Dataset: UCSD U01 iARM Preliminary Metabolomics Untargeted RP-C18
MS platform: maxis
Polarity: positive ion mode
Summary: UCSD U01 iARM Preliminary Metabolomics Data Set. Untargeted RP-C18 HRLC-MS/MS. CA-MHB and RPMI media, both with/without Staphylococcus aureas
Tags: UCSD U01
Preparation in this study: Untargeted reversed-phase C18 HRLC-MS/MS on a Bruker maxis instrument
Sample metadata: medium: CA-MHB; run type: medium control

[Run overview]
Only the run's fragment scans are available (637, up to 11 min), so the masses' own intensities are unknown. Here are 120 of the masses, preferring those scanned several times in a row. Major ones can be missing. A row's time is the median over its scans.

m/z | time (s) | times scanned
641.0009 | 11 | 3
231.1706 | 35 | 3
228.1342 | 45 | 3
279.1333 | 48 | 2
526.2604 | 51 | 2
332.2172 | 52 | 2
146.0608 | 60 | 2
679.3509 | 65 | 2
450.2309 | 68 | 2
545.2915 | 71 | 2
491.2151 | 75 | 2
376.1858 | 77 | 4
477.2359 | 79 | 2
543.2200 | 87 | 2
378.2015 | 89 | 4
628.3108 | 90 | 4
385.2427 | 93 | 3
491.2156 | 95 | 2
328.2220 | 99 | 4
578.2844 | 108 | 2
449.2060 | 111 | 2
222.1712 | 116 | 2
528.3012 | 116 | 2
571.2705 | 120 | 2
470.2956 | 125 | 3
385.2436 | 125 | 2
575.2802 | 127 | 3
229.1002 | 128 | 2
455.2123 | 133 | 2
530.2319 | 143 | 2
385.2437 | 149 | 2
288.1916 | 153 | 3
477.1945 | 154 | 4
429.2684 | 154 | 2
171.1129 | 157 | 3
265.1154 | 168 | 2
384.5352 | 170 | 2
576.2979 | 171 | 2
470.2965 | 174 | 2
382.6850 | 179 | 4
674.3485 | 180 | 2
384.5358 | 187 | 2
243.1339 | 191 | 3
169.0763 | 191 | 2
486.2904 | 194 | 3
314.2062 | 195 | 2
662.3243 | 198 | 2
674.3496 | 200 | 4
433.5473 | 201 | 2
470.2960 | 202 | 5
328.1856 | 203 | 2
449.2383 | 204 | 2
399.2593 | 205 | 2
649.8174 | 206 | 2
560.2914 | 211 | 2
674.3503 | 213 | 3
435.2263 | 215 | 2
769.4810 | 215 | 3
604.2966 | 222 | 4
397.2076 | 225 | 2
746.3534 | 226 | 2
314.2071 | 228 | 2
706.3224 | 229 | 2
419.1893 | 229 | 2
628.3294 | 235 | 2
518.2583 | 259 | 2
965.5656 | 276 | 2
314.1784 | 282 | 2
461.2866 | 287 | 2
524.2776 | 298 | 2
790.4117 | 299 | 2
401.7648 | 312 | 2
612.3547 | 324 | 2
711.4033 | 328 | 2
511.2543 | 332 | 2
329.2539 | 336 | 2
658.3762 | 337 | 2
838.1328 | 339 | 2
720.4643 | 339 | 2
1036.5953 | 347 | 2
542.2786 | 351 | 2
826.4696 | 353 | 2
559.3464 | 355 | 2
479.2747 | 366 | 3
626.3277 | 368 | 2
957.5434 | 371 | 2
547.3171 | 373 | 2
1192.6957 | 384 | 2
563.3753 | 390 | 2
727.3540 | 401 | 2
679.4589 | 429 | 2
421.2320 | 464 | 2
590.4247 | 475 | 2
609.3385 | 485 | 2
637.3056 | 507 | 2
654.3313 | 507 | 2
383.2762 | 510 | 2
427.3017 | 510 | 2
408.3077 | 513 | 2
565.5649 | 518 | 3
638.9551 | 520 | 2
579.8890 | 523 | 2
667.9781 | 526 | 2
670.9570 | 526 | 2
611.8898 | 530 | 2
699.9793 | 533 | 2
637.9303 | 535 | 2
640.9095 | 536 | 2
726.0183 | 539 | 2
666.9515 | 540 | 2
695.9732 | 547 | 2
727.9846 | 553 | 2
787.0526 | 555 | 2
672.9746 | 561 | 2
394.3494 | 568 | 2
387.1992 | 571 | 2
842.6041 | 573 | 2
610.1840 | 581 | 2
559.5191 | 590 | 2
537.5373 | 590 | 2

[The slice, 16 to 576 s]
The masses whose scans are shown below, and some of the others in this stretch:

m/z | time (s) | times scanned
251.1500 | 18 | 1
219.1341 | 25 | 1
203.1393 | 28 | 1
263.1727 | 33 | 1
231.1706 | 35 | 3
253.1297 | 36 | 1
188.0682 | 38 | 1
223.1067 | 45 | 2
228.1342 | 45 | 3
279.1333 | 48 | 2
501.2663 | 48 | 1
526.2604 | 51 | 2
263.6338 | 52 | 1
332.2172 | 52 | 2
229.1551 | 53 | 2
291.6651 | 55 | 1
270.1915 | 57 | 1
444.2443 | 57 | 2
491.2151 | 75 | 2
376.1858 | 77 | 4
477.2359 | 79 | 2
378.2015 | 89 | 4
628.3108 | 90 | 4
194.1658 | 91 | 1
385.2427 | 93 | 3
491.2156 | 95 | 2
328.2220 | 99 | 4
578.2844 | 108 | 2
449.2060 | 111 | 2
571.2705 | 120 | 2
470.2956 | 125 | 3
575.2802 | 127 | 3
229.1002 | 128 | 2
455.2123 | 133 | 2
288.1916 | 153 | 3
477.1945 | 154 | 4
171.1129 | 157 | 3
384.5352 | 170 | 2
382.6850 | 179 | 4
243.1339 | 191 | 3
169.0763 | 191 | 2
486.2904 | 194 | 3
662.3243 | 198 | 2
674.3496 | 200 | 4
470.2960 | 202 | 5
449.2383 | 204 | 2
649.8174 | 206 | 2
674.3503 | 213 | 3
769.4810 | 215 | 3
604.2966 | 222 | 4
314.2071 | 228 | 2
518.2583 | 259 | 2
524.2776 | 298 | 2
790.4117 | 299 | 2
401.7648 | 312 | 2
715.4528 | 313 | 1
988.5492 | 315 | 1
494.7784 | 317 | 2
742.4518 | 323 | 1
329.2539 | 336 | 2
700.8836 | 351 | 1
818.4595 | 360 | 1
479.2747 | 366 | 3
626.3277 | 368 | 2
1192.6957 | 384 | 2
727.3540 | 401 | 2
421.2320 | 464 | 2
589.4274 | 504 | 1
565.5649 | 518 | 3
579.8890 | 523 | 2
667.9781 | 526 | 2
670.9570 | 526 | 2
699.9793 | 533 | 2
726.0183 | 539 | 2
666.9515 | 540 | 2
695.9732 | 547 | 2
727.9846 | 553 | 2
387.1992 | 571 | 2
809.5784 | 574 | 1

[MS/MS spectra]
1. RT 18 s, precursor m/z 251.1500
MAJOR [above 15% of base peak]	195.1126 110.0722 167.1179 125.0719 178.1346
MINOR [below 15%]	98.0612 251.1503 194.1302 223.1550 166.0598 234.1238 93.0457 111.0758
Likely formula C12H18N4O2 ([M+H]+, ion C12H19N4O2+). (p = 0.85). Class: Carboxylic acids and derivatives.
Ranked candidates for C12H18N4O2 [M+H]+:
0.37 Cyclo(histidyl-leucyl), CC(C)CC1NC(=O)C(Cc2cnc[nH]2)NC1=O
0.63 something else
Fragment ions:
98.0612 C5H8NO+
110.0722 C5H8N3+
125.0719 C6H9N2O+
166.0598 C7H8N3O2+ (loss of C5H11N)
167.1179 C9H15N2O+ (loss of C3H4N2O)
178.1346 C10H16N3+ (loss of C2H3NO2)
194.1302 C10H16N3O+ (loss of C2H3NO)
195.1126 C10H15N2O2+ (loss of C2H4N2)
223.1550 C11H19N4O+ (loss of CO)
234.1238 C12H16N3O2+ (loss of NH3)
251.1503 C12H19N4O2+ (precursor)

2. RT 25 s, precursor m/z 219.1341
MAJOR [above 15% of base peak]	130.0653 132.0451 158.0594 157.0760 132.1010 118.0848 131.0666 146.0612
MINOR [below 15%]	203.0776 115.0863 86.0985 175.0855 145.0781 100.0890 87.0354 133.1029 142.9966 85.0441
Tentative composition C9H19N2O4+. This spectrum alone may not be enough to confirm it. (p = 0.60).
Fragment ions:
86.0985 C5H12N+
115.0863 C5H11N2O+
130.0653 C9H8N+
132.1010 C6H14NO2+ (loss of C3H5NO2)

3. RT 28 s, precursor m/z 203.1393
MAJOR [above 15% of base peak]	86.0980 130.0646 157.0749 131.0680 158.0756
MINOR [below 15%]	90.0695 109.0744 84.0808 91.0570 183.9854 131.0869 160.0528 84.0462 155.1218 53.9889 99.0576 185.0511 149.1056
Likely formula C9H18N2O3 ([M+H]+, ion C9H19N2O3+). A better scan would help confirm this. (p = 0.76).
Ranked candidates for C9H18N2O3 [M+H]+:
0.05 H-Beta-Ala-Leu-OH, CC(C)CC(NC(=O)CCN)C(=O)O
0.04 Ala-Leu, CC(C)CC(NC(=O)C(C)N)C(=O)O
0.04 Leu-ala, CC(C)CC(N)C(=O)NC(C)C(=O)O
0.87 something else
Fragment ions:
84.0462 C4H6NO+
84.0808 C5H10N+
86.0980 C5H12N+

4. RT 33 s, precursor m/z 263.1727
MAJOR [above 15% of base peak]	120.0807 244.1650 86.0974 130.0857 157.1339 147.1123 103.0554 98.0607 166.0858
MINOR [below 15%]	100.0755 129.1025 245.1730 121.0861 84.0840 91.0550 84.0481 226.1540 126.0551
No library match. Formula: undetermined. By mass alone: 86.0974 C5H12N+. Possible markers: 86.0974 (leucine or isoleucine immonium).

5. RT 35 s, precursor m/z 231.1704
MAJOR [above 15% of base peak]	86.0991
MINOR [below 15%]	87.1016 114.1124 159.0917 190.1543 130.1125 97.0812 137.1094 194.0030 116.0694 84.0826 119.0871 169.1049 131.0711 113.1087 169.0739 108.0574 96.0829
Likely formula C11H22N2O3 ([M+H]+, ion C11H23N2O3+). Much of the strong signal is not assigned to this ion.

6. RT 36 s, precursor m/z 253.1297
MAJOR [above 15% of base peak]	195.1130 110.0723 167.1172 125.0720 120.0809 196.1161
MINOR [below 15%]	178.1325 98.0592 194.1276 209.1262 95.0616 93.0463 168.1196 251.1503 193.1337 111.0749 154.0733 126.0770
Likely formula C11H16N4O3 ([M+H]+, ion C11H17N4O3+). (p = 0.85). Class: Carboxylic acids and derivatives.
Ranked candidates for C11H16N4O3 [M+H]+:
0.10 Histidylproline, NC(Cc1c[nH]cn1)C(=O)N1CCCC1C(=O)O
0.04 Pro-His, O=C(O)C(Cc1cnc[nH]1)NC(=O)C1CCCN1
0.86 something else
Fragment ions:
93.0463 C5H5N2+
95.0616 C5H7N2+
110.0723 C5H8N3+
120.0809 C8H10N+
125.0720 C6H9N2O+
167.1172 C9H15N2O+ (loss of C2H2N2O2)
178.1325 C10H16N3+ (loss of CHNO3)
194.1276 C10H16N3O+ (loss of CHNO2)
195.1130 C10H15N2O2+ (loss of CH2N2O)

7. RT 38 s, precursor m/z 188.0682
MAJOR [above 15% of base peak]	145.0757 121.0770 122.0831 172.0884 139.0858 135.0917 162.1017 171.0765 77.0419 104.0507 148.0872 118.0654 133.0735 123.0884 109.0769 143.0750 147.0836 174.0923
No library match. Formula: undetermined. By mass alone: 109.0769 C6H9N2+.

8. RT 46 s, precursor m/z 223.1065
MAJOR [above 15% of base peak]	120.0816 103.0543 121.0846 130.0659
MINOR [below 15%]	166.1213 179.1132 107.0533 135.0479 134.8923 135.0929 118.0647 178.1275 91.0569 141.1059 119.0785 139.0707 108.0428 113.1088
Likely formula C11H14N2O3 ([M+H]+, ion C11H15N2O3+). A better scan would help confirm this. (p = 0.82).
Ranked candidates for C11H14N2O3 [M+H]+:
0.06 2-acetamido-N-hydroxy-3-phenylpropanamide, CC(=O)NC(Cc1ccccc1)C(=O)NO
0.06 2-(methylcarbamoylamino)-3-phenylpropanoic acid, CNC(=O)NC(Cc1ccccc1)C(=O)O
0.03 Glycyl-phenylalanine, NCC(=O)NC(Cc1ccccc1)C(=O)O
0.85 something else
Fragment ions:
103.0543 C8H7+
118.0647 C8H8N+
120.0816 C8H10N+
130.0659 C9H8N+ (loss of C2H7NO3)
135.0929 C8H11N2+ (loss of C3H4O3)

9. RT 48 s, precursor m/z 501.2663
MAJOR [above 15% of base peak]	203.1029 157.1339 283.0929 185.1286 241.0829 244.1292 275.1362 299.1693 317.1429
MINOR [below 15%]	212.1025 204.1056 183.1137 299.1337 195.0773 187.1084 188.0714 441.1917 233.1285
Likely formula C21H36N6O8 ([M+H]+, ion C21H37N6O8+). (p = 0.92). Class: Polypeptides. A better scan would help confirm this.
Ranked candidates for C21H36N6O8 [M+H]+:
0.06 CC(C)CC(NC(=O)C(C)N)C(=O)NC(CC(N)=O)C(=O)N1CCCC1C(=O)NC(CO)C(=O)O (in silico)
0.04 CCC(C)C(NC(=O)C(C)N)C(=O)NC(CC(N)=O)C(=O)N1CCCC1C(=O)NC(CO)C(=O)O (in silico)
0.90 something else
Fragment ions:
157.1339 C8H17N2O+
183.1137 C9H15N2O2+
185.1286 C9H17N2O2+
187.1084 C8H15N2O3+
188.0714 C11H10NO2+
195.0773 C9H11N2O3+
212.1025 C9H14N3O3+
233.1285 C13H17N2O2+
244.1292 C10H18N3O4+
275.1362 C10H19N4O5+
283.0929 C12H15N2O6+

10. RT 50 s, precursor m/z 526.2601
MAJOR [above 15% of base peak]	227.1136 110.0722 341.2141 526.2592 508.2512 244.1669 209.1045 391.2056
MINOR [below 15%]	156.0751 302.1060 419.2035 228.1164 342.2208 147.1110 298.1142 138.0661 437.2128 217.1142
[M+H]+ of C22H35N7O8; a weak lead is CC(C)CC(NC(=O)CNC(=O)C(N)CCC(=O)O)C(=O)NC(Cc1cnc[nH]1)C(=O)NC(C)C(=O)O or something close to it. (p = 0.52).
Ranked candidates for C22H35N7O8 [M+H]+:
0.24 CC(C)CC(NC(=O)CNC(=O)C(N)CCC(=O)O)C(=O)NC(Cc1cnc[nH]1)C(=O)NC(C)C(=O)O
0.03 CCC(C)C(NC(=O)CNC(=O)C(N)CCC(=O)O)C(=O)NC(Cc1cnc[nH]1)C(=O)NC(C)C(=O)O (in silico)
0.73 something else
Fragment ions:
110.0722 C5H8N3+
138.0661 C6H8N3O+
244.1669 C11H22N3O3+
341.2141 C11H29N6O6+
391.2056 C17H31N2O8+
419.2035 C19H27N6O5+
437.2128 C19H29N6O6+ (loss of C3H7NO2)
508.2512 C22H34N7O7+ (loss of H2O)
526.2592 C22H36N7O8+ (precursor)

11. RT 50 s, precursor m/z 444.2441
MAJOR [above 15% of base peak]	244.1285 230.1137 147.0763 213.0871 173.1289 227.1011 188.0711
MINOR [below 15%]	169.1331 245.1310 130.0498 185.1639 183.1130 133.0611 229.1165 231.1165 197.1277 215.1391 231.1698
Likely formula C19H33N5O7 ([M+H]+, ion C19H34N5O7+). (p = 0.90).
Fragment ions:
130.0498 C5H8NO3+
133.0611 C4H9N2O3+
147.0763 C5H11N2O3+
169.1331 C9H17N2O+
173.1289 C8H17N2O2+
183.1130 C9H15N2O2+
188.0711 C11H10NO2+
213.0871 C9H13N2O4+
215.1391 C10H19N2O3+
230.1137 C9H16N3O4+
231.1698 C11H23N2O3+

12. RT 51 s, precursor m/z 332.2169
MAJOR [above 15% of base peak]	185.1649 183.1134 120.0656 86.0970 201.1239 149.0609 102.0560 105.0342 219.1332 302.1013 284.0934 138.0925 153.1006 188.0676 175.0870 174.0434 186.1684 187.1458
Tentative composition C15H30N3O5+. This spectrum alone may not be enough to confirm it. (p = 0.58).
Ranked candidates for C15H29N3O5 [M+H]+:
0.08 Leu-Val-Thr, CC(C)CC(N)C(=O)NC(C(=O)NC(C(=O)O)C(C)O)C(C)C
0.04 Ile-Val-Thr, CCC(C)C(N)C(=O)NC(C(=O)NC(C(=O)O)C(C)O)C(C)C
0.88 something else
Fragment ions:
86.0970 C5H12N+
102.0560 C4H8NO2+
105.0342 C7H5O+
120.0656 C4H10NO3+
138.0925 C8H12NO+
149.0609 C9H9O2+
175.0870 C10H11N2O+
183.1134 C9H15N2O2+
185.1649 C10H21N2O+
187.1458 C9H19N2O2+
188.0676 C6H10N3O4+
201.1239 C9H17N2O3+
219.1332 C9H19N2O4+

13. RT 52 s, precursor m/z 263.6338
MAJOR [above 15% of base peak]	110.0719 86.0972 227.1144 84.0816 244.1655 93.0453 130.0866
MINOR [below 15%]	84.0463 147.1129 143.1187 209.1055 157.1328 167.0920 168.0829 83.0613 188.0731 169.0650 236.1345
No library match. Formula: undetermined.

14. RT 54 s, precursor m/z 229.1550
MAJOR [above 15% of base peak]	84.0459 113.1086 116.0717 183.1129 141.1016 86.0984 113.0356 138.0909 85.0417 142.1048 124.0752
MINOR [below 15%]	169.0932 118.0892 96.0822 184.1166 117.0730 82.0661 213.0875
Tentative composition C11H21N2O3+. (p = 0.59).
Fragment ions:
82.0661 C5H8N+
84.0459 C4H6NO+
85.0417 C3H5N2O+
86.0984 C5H12N+
96.0822 C6H10N+
113.0356 C4H5N2O2+
113.1086 C6H13N2+
116.0717 C5H10NO2+
124.0752 C7H10NO+
138.0909 C8H12NO+ (loss of C3H9NO2)
141.1016 C7H13N2O+ (loss of C4H8O2)
183.1129 C9H15N2O2+ (loss of C2H6O)

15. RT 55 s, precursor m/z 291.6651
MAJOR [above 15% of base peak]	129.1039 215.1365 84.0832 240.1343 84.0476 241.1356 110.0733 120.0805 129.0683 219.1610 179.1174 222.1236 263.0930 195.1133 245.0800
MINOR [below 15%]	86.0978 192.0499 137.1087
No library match. Formula: undetermined. By mass alone: 86.0978 C5H12N+.

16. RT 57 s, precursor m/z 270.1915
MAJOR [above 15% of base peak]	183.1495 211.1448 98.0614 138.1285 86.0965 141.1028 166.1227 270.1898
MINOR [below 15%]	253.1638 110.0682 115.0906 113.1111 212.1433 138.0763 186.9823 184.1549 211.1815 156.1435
Likely formula C12H23N5O2 ([M+H]+, ion C12H24N5O2+). (p = 0.72).
Ranked candidates for C12H23N5O2 [M+H]+:
0.38 cyclo(L-Leu-Arg), CC(C)CC1NC(=O)C(CCCNC(=N)N)NC1=O
0.04 CCC(C)C1NC(=O)C(CCCNC(=N)N)NC1=O (in silico)
0.58 something else
Fragment ions:
86.0965 C5H12N+
98.0614 C5H8NO+
138.0763 C5H8N5+
138.1285 C9H16N+
141.1028 C7H13N2O+
166.1227 C10H16NO+
183.1495 C10H19N2O+ (loss of C2H5N3O)
211.1448 C11H19N2O2+ (loss of CH5N3)

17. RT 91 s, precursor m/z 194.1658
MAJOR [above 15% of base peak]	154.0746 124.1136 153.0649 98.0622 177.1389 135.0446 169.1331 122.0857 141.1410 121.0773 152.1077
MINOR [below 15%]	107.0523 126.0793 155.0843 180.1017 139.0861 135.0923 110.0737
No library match. Formula: undetermined. Losses from the precursor: NH3 to 177.1389, C3H9N to 135.0923. By mass alone: 141.1410 C8H17N2+, 124.1136 C8H14N+.

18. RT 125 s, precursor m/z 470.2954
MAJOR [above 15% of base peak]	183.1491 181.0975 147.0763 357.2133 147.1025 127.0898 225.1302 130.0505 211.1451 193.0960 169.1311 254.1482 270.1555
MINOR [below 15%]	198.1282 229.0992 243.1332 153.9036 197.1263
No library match. Formula: undetermined.

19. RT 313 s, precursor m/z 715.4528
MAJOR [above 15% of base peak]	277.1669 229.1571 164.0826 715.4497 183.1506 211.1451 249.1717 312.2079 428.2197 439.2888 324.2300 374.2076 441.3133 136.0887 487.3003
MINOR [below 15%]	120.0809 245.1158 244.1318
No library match. Formula: undetermined.

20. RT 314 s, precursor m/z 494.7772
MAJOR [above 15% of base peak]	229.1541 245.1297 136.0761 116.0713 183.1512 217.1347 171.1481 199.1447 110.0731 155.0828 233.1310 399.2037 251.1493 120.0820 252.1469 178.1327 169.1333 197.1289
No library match. Formula: undetermined. By mass alone: 116.0713 C5H10NO2+.

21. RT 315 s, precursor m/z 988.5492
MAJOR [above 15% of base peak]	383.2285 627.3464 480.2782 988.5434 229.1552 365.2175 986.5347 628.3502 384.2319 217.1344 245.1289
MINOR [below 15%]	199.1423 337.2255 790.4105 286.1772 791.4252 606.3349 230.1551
Tentative composition C51H72N9O11+. The selected precursor is its M+2 isotope peak. (p = 0.52)

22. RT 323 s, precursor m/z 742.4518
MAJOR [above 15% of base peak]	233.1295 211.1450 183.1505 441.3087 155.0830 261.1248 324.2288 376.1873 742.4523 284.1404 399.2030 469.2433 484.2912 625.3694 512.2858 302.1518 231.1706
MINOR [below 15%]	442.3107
[M+H]+ of C38H59N7O8; a weak lead is CCC(C)C(NC(=O)C(NC(=O)C1CCCN1C(=O)C(Cc1ccccc1)NC(=O)C1CCCN1C(=O)CN)C(C)CC)C(=O)NC(C(=O)O)C(C)C or something close to it. (p = 0.52).
Ranked candidates for C38H59N7O8 [M+H]+:
0.29 CCC(C)C(NC(=O)C(NC(=O)C1CCCN1C(=O)C(Cc1ccccc1)NC(=O)C1CCCN1C(=O)CN)C(C)CC)C(=O)NC(C(=O)O)C(C)C
0.22 CCC(C)C(NC(=O)C1CCCN1C(=O)C(Cc1ccccc1)NC(=O)C1CCCN1C(=O)CN)C(=O)NC(CC(C)C)C(=O)NC(C(=O)O)C(C)C
0.49 something else
Fragment ions:
155.0830 C7H11N2O2+
183.1505 C10H19N2O+
211.1450 C11H19N2O2+
231.1706 C11H23N2O3+
233.1295 C13H17N2O2+
261.1248 C14H17N2O3+
284.1404 C16H18N3O2+
742.4523 C38H60N7O8+ (precursor)

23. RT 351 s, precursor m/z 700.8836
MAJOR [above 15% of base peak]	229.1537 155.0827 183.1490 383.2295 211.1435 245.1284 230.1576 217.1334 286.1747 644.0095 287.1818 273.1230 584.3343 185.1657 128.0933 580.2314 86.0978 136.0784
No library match. Formula: undetermined. By mass alone: 86.0978 C5H12N+. Possible markers: 86.0978 (leucine or isoleucine immonium).

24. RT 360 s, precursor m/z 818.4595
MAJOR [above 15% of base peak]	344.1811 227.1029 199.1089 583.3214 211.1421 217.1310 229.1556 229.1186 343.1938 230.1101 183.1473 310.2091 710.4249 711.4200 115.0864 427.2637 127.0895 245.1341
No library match. Formula: undetermined. By mass alone: 115.0864 C5H11N2O+.

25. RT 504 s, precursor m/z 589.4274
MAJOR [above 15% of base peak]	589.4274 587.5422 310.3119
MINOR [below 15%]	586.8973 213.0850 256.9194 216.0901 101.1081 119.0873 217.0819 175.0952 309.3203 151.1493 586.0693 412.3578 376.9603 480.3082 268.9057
Tentative composition C30H62NaO9+. This ion alone may not settle the call.

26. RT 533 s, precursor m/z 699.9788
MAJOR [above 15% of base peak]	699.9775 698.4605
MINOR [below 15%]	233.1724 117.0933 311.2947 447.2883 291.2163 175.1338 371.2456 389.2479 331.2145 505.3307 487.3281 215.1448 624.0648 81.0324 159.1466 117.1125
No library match. Formula: undetermined. By mass alone: 117.1125 C4H13N4+, 117.0933 C6H13O2+.

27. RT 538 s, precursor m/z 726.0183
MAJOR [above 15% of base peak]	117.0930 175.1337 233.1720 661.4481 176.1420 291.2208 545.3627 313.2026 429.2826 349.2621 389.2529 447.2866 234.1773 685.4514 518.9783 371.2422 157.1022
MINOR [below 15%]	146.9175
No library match. Formula: undetermined. By mass alone: 157.1022 C12H13+, 117.0930 C6H13O2+.

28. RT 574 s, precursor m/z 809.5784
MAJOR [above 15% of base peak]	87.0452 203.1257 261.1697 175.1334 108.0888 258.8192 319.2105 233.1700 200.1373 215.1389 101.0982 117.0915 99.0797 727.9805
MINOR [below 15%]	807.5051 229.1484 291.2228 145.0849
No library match. Formula: undetermined. By mass alone: 101.0982 C6H13O+, 87.0452 C4H7O2+.

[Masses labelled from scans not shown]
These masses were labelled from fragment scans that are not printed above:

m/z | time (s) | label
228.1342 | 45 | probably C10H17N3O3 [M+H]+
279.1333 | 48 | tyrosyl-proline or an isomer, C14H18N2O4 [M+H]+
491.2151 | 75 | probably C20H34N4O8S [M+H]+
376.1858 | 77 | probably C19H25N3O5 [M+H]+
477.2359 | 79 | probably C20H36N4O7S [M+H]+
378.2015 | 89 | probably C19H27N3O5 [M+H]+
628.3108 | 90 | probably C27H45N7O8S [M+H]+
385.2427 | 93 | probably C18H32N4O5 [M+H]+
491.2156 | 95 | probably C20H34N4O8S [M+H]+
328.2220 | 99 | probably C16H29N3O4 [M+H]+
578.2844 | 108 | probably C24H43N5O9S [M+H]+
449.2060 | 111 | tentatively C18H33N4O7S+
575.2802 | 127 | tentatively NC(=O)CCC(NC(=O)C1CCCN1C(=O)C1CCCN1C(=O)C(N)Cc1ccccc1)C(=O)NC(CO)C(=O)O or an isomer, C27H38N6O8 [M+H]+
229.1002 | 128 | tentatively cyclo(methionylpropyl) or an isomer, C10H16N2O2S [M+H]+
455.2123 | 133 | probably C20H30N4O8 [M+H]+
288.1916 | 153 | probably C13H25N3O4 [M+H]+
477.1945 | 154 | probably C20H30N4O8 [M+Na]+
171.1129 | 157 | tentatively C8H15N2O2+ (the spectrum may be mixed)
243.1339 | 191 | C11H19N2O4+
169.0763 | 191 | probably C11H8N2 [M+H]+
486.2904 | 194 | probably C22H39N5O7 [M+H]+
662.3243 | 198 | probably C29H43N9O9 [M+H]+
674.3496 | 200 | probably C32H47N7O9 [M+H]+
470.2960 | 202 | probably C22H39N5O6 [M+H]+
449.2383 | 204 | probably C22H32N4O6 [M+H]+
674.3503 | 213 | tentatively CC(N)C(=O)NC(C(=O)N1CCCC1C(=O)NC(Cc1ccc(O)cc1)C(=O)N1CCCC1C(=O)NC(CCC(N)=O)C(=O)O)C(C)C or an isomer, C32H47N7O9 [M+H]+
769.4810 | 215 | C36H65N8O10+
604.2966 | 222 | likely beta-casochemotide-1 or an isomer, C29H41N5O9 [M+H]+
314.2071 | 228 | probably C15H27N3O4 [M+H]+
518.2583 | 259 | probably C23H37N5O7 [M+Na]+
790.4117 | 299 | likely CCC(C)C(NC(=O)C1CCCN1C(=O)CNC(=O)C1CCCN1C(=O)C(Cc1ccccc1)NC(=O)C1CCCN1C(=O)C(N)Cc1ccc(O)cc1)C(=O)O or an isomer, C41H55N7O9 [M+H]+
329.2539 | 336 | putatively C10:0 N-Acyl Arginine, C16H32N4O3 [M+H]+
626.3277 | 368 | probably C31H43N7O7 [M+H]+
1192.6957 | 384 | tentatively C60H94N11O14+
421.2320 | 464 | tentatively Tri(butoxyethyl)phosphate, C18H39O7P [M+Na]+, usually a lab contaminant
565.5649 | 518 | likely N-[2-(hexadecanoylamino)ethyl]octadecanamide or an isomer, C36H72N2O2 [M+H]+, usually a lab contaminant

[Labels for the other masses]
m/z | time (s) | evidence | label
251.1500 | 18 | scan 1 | probably C12H18N4O2 [M+H]+
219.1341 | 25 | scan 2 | tentatively C9H19N2O4+
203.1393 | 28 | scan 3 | probably C9H18N2O3 [M+H]+
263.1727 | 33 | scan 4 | unknown
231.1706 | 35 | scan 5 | probably C11H22N2O3 [M+H]+ (the spectrum may be mixed)
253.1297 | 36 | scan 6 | probably C11H16N4O3 [M+H]+
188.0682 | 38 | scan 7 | unknown
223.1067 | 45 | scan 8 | probably C11H14N2O3 [M+H]+
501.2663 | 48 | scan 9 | probably C21H36N6O8 [M+H]+
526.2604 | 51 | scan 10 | tentatively CC(C)CC(NC(=O)CNC(=O)C(N)CCC(=O)O)C(=O)NC(Cc1cnc[nH]1)C(=O)NC(C)C(=O)O or an isomer, C22H35N7O8 [M+H]+
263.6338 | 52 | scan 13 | unknown
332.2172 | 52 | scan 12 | tentatively C15H30N3O5+
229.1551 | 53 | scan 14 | tentatively C11H21N2O3+
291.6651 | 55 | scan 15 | unknown
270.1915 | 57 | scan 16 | probably C12H23N5O2 [M+H]+
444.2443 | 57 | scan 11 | probably C19H33N5O7 [M+H]+
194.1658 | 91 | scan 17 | unknown
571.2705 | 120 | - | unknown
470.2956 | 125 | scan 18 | unknown
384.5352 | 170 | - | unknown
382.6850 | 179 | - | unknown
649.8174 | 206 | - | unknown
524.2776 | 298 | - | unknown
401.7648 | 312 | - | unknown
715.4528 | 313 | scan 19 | unknown
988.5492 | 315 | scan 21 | perhaps an isotope peak of C51H72N9O11+
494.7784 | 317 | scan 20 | unknown
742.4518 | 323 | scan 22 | tentatively CCC(C)C(NC(=O)C(NC(=O)C1CCCN1C(=O)C(Cc1ccccc1)NC(=O)C1CCCN1C(=O)CN)C(C)CC)C(=O)NC(C(=O)O)C(C)C or an isomer, C38H59N7O8 [M+H]+
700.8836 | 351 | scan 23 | unknown
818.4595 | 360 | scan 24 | unknown
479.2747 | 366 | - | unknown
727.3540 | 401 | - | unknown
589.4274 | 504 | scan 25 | tentatively C30H62NaO9+
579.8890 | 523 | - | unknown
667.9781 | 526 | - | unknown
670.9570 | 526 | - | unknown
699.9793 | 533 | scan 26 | unknown
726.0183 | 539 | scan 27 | unknown
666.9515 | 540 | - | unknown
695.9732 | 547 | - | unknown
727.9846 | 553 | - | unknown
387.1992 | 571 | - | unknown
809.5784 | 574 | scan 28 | unknown